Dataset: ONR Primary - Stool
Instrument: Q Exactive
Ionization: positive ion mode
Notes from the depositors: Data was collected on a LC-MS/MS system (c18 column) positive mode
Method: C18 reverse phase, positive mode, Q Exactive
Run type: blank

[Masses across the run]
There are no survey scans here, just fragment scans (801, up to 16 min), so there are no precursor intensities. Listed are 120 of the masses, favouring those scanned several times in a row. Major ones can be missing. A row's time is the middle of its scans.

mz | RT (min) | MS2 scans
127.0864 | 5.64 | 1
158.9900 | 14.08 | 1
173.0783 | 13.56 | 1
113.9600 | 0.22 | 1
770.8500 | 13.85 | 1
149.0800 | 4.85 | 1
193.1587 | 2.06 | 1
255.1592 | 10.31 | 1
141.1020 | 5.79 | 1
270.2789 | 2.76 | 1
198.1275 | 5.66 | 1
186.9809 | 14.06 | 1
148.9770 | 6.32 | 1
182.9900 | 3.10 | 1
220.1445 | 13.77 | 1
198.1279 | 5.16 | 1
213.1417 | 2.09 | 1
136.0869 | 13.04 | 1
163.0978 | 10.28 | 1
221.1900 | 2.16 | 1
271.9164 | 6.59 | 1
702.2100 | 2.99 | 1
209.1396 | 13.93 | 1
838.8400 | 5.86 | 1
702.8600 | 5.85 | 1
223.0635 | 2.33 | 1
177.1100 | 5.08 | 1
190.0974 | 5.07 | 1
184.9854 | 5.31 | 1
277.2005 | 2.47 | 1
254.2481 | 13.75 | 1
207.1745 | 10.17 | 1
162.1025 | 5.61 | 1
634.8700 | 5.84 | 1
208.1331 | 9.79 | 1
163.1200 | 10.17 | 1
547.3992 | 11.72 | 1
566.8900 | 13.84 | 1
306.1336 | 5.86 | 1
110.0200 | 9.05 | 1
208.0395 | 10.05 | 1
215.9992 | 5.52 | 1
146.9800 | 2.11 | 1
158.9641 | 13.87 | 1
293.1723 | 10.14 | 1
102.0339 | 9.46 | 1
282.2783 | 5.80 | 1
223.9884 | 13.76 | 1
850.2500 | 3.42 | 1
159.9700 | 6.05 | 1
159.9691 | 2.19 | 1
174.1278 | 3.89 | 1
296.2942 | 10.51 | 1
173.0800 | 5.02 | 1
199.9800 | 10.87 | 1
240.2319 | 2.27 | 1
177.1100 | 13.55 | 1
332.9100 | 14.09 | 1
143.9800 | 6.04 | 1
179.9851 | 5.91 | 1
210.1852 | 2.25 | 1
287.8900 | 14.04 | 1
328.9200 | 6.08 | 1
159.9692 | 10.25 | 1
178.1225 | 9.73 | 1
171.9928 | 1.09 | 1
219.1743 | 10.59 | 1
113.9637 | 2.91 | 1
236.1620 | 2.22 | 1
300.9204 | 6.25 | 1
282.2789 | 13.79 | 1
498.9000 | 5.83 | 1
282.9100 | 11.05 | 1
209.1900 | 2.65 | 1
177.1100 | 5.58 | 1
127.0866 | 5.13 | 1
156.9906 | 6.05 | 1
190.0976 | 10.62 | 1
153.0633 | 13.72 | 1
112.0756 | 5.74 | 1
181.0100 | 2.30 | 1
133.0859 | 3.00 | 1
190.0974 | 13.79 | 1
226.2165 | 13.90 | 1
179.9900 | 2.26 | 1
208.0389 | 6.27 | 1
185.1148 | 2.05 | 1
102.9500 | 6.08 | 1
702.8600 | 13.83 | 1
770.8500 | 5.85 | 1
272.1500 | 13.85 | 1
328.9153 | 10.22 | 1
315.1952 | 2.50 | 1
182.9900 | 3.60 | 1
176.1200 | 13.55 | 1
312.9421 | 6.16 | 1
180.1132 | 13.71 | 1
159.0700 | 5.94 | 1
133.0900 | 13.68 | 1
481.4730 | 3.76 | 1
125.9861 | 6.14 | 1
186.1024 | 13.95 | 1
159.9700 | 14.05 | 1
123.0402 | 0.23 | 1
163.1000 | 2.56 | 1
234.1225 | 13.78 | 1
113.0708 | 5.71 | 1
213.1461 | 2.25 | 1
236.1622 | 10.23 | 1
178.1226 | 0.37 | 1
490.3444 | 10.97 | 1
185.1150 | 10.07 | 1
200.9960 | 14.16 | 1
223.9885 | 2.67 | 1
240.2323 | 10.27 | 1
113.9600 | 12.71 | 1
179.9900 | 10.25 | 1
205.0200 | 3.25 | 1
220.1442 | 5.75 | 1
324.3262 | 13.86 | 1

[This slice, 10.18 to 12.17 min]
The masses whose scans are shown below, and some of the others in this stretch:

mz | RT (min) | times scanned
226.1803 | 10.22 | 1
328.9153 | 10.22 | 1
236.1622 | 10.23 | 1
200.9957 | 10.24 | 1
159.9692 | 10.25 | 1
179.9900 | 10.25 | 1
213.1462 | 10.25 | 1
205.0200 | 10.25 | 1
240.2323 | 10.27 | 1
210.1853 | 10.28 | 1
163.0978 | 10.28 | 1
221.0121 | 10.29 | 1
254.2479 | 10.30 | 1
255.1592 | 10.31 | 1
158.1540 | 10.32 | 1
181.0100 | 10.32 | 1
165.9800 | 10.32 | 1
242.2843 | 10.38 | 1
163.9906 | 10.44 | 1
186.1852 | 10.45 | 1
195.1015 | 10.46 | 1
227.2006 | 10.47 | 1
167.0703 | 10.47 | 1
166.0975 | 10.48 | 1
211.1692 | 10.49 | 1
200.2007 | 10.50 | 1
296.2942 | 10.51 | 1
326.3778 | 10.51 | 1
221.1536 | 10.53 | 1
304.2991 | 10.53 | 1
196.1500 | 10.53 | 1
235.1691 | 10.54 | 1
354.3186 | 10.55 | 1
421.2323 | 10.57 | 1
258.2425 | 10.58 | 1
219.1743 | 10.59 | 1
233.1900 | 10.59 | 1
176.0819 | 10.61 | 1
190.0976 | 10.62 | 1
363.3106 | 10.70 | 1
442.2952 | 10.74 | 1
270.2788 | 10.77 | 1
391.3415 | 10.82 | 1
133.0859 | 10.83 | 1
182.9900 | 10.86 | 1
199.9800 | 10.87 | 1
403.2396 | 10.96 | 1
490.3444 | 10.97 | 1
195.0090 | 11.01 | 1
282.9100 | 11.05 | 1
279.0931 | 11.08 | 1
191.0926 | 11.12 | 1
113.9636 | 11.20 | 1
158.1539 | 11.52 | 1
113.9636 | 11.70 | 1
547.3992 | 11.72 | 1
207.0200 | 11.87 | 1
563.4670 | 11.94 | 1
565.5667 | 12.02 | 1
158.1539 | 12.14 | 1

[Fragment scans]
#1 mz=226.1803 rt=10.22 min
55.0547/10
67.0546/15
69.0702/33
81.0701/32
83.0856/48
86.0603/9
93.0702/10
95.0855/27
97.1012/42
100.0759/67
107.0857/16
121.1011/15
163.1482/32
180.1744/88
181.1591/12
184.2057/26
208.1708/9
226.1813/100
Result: Assigned ions: 180.1744 C12H22N+, 100.0759 C5H10NO+, 97.1012 C7H13+, 83.0856 C6H11+. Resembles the [M+H-H2O]+ spectrum of FA 13:1;O2 (m/z 227.1642); the precursor differs by +HN -O. That gives C13H24NO2+. The formula is firmer than the structure.

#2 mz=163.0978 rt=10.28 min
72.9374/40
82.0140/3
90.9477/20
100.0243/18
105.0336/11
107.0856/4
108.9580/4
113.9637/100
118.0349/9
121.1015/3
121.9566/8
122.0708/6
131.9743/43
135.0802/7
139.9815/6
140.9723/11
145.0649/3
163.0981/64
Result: Ion formula probably C8H11N4+. This spectrum alone may not be enough to confirm it. Much of the strong signal is not assigned to this ion.

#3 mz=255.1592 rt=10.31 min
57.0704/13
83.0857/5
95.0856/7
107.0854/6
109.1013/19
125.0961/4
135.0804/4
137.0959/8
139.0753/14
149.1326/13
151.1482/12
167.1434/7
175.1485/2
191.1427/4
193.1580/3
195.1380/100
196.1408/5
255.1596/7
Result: Assigned product ions: 195.1380 C12H19O2+, 149.1326 C11H17+, 139.0753 C8H11O2+, 109.1013 C8H13+. Ion C14H23O4+, likely [M+H]+ of C14H22O4; structure open.

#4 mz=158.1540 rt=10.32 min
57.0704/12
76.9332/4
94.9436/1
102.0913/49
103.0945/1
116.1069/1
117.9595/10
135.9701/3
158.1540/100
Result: Fragments: 102.0913 C5H12NO+, 57.0704 C4H9+. Ion C9H20NO+, likely [M+H]+ of C9H19NO; structure open.

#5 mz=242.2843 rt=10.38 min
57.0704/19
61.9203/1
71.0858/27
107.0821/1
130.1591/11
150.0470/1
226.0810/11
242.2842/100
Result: The ion is C16H36N+.

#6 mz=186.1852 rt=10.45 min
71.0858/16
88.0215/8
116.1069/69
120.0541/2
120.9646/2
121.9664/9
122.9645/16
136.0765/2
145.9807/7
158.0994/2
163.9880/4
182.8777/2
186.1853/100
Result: Ion C11H24NO+, likely [M+H]+ of C11H23NO; structure open.
Candidates for C11H23NO [M+H]+, with the chance of each: CCC(C)CNC(=O)C(C)C(C)C (in silico) 10% | N-[(2S)-2-methylbutyl]hexanamide, CCCCCC(=O)NCC(C)CC 6% | 3-methyl-N-(2-methylbutyl)pentanamide, CCC(C)CNC(=O)CC(C)CC 6% | N-pentylhexanamide, CCCCCNC(=O)CCCCC 4% | none of these 74%

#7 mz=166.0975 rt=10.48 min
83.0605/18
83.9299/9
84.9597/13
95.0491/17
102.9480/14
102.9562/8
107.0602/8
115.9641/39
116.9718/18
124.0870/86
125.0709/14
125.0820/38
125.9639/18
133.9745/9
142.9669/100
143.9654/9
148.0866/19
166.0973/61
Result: Assigned product ions: 148.0866 C8H10N3+, 124.0870 C6H10N3+, 95.0491 C6H7O+, 83.0605 C4H7N2+. Ion C8H12N3O+, likely [M+H]+ of C8H11N3O; structure open. Much of the strong signal is not assigned to this ion.

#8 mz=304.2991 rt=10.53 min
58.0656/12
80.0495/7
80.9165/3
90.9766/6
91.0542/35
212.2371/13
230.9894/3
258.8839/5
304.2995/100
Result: Assigned ions: 212.2371 C14H30N+, 91.0542 C7H7+. [M]+ of C21H38N: Benzododecinium, CCCCCCCCCCCC[N+](C)(C)Cc1ccccc1, or an isomer much like it.
Candidates for C21H38N [M]+, with the chance of each: Benzododecinium, CCCCCCCCCCCC[N+](C)(C)Cc1ccccc1 47% | none of these 53%

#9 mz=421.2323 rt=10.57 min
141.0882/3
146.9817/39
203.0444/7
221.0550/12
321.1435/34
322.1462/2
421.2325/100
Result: Ion C18H39NaO7P+, likely [M+Na]+ of C18H39O7P; structure open. Class: Organic phosphoric acids and derivatives.

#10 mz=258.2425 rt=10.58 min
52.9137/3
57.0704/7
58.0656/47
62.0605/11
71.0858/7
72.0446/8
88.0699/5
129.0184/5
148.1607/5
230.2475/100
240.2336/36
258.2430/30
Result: Ion C15H32NO2+, likely [M+H]+ of C15H31NO2; structure open.
Candidates for C15H31NO2 [M+H]+, with the chance of each: CCCCCCCCCCCCN(C=O)CCO (in silico) 20% | none of these 80%

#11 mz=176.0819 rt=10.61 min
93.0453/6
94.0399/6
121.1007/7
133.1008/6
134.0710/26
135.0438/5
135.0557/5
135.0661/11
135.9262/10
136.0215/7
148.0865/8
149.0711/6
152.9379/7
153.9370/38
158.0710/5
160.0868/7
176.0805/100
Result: Ion formula probably C9H10N3O+.

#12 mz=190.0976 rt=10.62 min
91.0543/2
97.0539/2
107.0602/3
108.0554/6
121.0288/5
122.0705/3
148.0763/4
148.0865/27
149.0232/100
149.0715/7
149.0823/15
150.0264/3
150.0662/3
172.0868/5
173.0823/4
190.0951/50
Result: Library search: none. No confident formula. Precursor loses C2H2O to 148.0865.

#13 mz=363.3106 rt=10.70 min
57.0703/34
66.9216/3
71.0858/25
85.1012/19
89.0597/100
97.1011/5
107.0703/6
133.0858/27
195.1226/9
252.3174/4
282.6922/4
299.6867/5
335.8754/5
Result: Fragments: 195.1226 C8H19O5+, 107.0703 C4H11O3+, 97.1011 C7H13+, 85.1012 C6H13+, 71.0858 C5H11+, 57.0703 C4H9+. Level 3: C20H42O5 | [M+H]+ | 3,6,9,12-Tetraoxatetracosan-1-ol or isomer | CCCCCCCCCCCCOCCOCCOCCOCCO Chain isomers are possible.

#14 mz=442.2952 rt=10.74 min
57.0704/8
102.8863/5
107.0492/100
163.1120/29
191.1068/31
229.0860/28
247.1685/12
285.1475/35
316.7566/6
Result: Ion C27H40NO4+, likely [M+NH4]+ of C27H36O4; structure open.

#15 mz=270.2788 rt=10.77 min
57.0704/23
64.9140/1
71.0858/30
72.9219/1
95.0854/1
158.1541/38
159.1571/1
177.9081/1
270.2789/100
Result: Ion C17H36NO+, likely [M+H]+ of C17H35NO; structure open.
Candidates for C17H35NO [M+H]+, with the chance of each: N,N-bis(2-ethylhexyl)formamide, CCCCC(CC)CN(C=O)CC(CC)CCCC 17% | N,N-dioctylformamide, CCCCCCCCN(C=O)CCCCCCCC 6% | N-octylnonanamide, CCCCCCCCNC(=O)CCCCCCCC 4% | none of these 73%

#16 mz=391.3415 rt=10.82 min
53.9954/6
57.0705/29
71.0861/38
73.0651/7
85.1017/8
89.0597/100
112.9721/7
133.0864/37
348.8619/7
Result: Peaks explained: 85.1017 C6H13+, 73.0651 C4H9O+, 71.0861 C5H11+, 57.0705 C4H9+. [M+H]+ of C22H46O5; a weak lead is 2-[2-[2-(2-tetradecoxyethoxy)ethoxy]ethoxy]ethanol, CCCCCCCCCCCCCCOCCOCCOCCOCCO or something close to it. Class: Organooxygen compounds.
Candidates for C22H46O5 [M+H]+, with the chance of each: 2-[2-[2-(2-tetradecoxyethoxy)ethoxy]ethoxy]ethanol, CCCCCCCCCCCCCCOCCOCCOCCOCCO 38% | none of these 62%

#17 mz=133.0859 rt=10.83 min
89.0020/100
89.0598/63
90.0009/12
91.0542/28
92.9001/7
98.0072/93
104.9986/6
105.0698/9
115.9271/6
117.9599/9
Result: Ion C6H13O3+, likely [M+H]+ of C6H12O3; structure open. Much of the strong signal is not assigned to this ion.

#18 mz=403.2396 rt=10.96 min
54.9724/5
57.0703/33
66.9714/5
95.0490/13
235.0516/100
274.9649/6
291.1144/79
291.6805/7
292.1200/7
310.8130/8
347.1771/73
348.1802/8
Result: Fragment formulas: 347.1771 C20H28O3P+, 291.1144 C16H20O3P+, 235.0516 C12H12O3P+, 57.0703 C4H9+. Ion C24H36O3P+, likely [M+H]+ of C24H35O3P; structure open. Class: Benzene and substituted derivatives.
Candidates for C24H35O3P [M+H]+, with the chance of each: CC(C)(C)c1ccc(OP(O)Oc2ccc(C(C)(C)C)cc2C(C)(C)C)cc1 12% | CC(C)(C)c1ccc(OP(O)Oc2ccccc2C(C)(C)C)c(C(C)(C)C)c1 9% | CCCCOP(Oc1ccc(C(C)(C)C)cc1)Oc1ccc(C(C)(C)C)cc1 (in silico) 4% | none of these 75%

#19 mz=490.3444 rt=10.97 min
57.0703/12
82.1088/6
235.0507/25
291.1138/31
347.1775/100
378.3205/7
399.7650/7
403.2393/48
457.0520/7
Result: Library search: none. Ranked ion formulas (unconfirmed): C29H49NO3P+, score 0.13.

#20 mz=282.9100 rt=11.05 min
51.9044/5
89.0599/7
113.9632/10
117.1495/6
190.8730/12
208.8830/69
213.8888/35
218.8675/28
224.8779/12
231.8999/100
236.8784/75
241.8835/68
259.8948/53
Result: Reads as inorganic or metal-containing ion.

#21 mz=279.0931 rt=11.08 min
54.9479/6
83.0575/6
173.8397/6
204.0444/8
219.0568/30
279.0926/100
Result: The ion is C18H16OP+. This scan alone may not settle the call.

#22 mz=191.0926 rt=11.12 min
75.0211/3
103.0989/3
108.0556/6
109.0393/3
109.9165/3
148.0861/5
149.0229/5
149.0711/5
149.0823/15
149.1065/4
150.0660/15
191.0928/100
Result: The ion is C9H11N4O+.

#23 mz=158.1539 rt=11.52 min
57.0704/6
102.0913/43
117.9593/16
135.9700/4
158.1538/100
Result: Ion C9H20NO+, likely [M+H]+ of C9H19NO; structure open.
Candidates for C9H19NO [M+H]+, with the chance of each: N,N-dibutylformamide, CCCCN(C=O)CCCC 42% | N-tert-butyl-2,2-dimethylpropanamide, CC(C)(C)NC(=O)C(C)(C)C 6% | none of these 52%

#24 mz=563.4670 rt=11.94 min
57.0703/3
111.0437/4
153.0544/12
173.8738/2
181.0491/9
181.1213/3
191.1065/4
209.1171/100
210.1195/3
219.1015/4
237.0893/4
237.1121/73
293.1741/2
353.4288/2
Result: The ion is C35H63O5+.

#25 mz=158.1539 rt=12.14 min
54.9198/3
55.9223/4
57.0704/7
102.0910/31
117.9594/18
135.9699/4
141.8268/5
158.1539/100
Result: Ion C9H20NO+, likely [M+H]+ of C9H19NO; structure open.
Candidates for C9H19NO [M+H]+, with the chance of each: N-(2-methylpropyl)pentanamide, CCCCC(=O)NCC(C)C 4% | 3-methyl-N-(2-methylpropyl)butanamide, CC(C)CNC(=O)CC(C)C 3% | N,N-dibutylformamide, CCCCN(C=O)CCCC 3% | none of these 90%

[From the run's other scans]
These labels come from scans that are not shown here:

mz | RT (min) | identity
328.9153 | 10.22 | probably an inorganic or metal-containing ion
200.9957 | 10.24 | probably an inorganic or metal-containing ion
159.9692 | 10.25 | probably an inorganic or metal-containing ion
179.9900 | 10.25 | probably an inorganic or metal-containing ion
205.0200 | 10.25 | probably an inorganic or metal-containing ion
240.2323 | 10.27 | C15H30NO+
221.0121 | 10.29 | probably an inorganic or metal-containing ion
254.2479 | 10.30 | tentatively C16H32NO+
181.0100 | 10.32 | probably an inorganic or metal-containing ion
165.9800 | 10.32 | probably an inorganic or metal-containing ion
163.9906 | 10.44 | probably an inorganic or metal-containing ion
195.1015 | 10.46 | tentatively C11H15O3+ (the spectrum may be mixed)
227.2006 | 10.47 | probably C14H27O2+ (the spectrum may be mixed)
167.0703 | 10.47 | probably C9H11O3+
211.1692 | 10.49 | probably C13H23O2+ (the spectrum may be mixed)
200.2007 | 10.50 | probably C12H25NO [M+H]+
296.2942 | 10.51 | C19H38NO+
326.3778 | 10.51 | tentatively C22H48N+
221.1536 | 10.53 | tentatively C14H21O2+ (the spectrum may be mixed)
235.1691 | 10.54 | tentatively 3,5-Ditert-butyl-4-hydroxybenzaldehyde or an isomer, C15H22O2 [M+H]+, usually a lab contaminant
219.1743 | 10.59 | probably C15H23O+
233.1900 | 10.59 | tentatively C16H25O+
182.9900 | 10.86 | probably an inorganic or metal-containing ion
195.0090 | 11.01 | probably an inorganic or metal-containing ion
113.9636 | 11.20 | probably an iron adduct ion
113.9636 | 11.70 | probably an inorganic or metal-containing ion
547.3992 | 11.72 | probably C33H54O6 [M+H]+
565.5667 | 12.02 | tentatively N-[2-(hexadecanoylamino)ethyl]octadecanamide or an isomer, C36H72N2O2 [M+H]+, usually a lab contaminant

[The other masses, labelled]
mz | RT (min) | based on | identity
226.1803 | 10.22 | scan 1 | C13H24NO2+
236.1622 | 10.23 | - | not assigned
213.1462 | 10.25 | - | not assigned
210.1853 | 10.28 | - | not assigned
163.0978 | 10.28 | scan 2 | tentatively C8H11N4+ (the spectrum may be mixed)
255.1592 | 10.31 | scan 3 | probably C14H22O4 [M+H]+
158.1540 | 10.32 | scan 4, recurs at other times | probably C9H19NO [M+H]+ (perhaps background, or a peak's tail)
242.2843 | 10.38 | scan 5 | C16H36N+
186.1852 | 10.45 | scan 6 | probably C11H23NO [M+H]+
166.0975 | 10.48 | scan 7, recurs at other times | probably C8H11N3O [M+H]+ (the spectrum may be mixed) (perhaps background, or a peak's tail)
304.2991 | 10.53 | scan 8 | Benzododecinium or an isomer, C21H38N [M]+, usually a lab contaminant
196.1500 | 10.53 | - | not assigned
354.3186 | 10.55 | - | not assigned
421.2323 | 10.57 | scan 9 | probably C18H39O7P [M+Na]+
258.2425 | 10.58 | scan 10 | probably C15H31NO2 [M+H]+
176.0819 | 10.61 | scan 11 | tentatively C9H10N3O+
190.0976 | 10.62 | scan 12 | not assigned
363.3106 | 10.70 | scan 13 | tentatively 3,6,9,12-Tetraoxatetracosan-1-ol or an isomer, C20H42O5 [M+H]+, usually a lab contaminant
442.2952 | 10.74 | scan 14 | probably C27H36O4 [M+NH4]+
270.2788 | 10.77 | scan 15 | probably C17H35NO [M+H]+
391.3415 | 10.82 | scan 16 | tentatively 2-[2-[2-(2-tetradecoxyethoxy)ethoxy]ethoxy]ethanol or an isomer, C22H46O5 [M+H]+, usually a lab contaminant
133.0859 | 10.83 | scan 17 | probably C6H12O3 [M+H]+ (the spectrum may be mixed)
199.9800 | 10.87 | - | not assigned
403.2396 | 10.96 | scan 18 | probably C24H35O3P [M+H]+
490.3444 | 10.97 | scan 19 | not assigned
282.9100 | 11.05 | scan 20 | probably an inorganic or metal-containing ion
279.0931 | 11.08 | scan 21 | probably C18H16OP+
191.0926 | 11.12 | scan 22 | C9H11N4O+
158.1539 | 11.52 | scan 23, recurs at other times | probably C9H19NO [M+H]+ (perhaps background, or a peak's tail)
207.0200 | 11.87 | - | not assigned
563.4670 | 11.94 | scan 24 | C35H63O5+
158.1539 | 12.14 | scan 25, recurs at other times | probably C9H19NO [M+H]+ (perhaps background, or a peak's tail)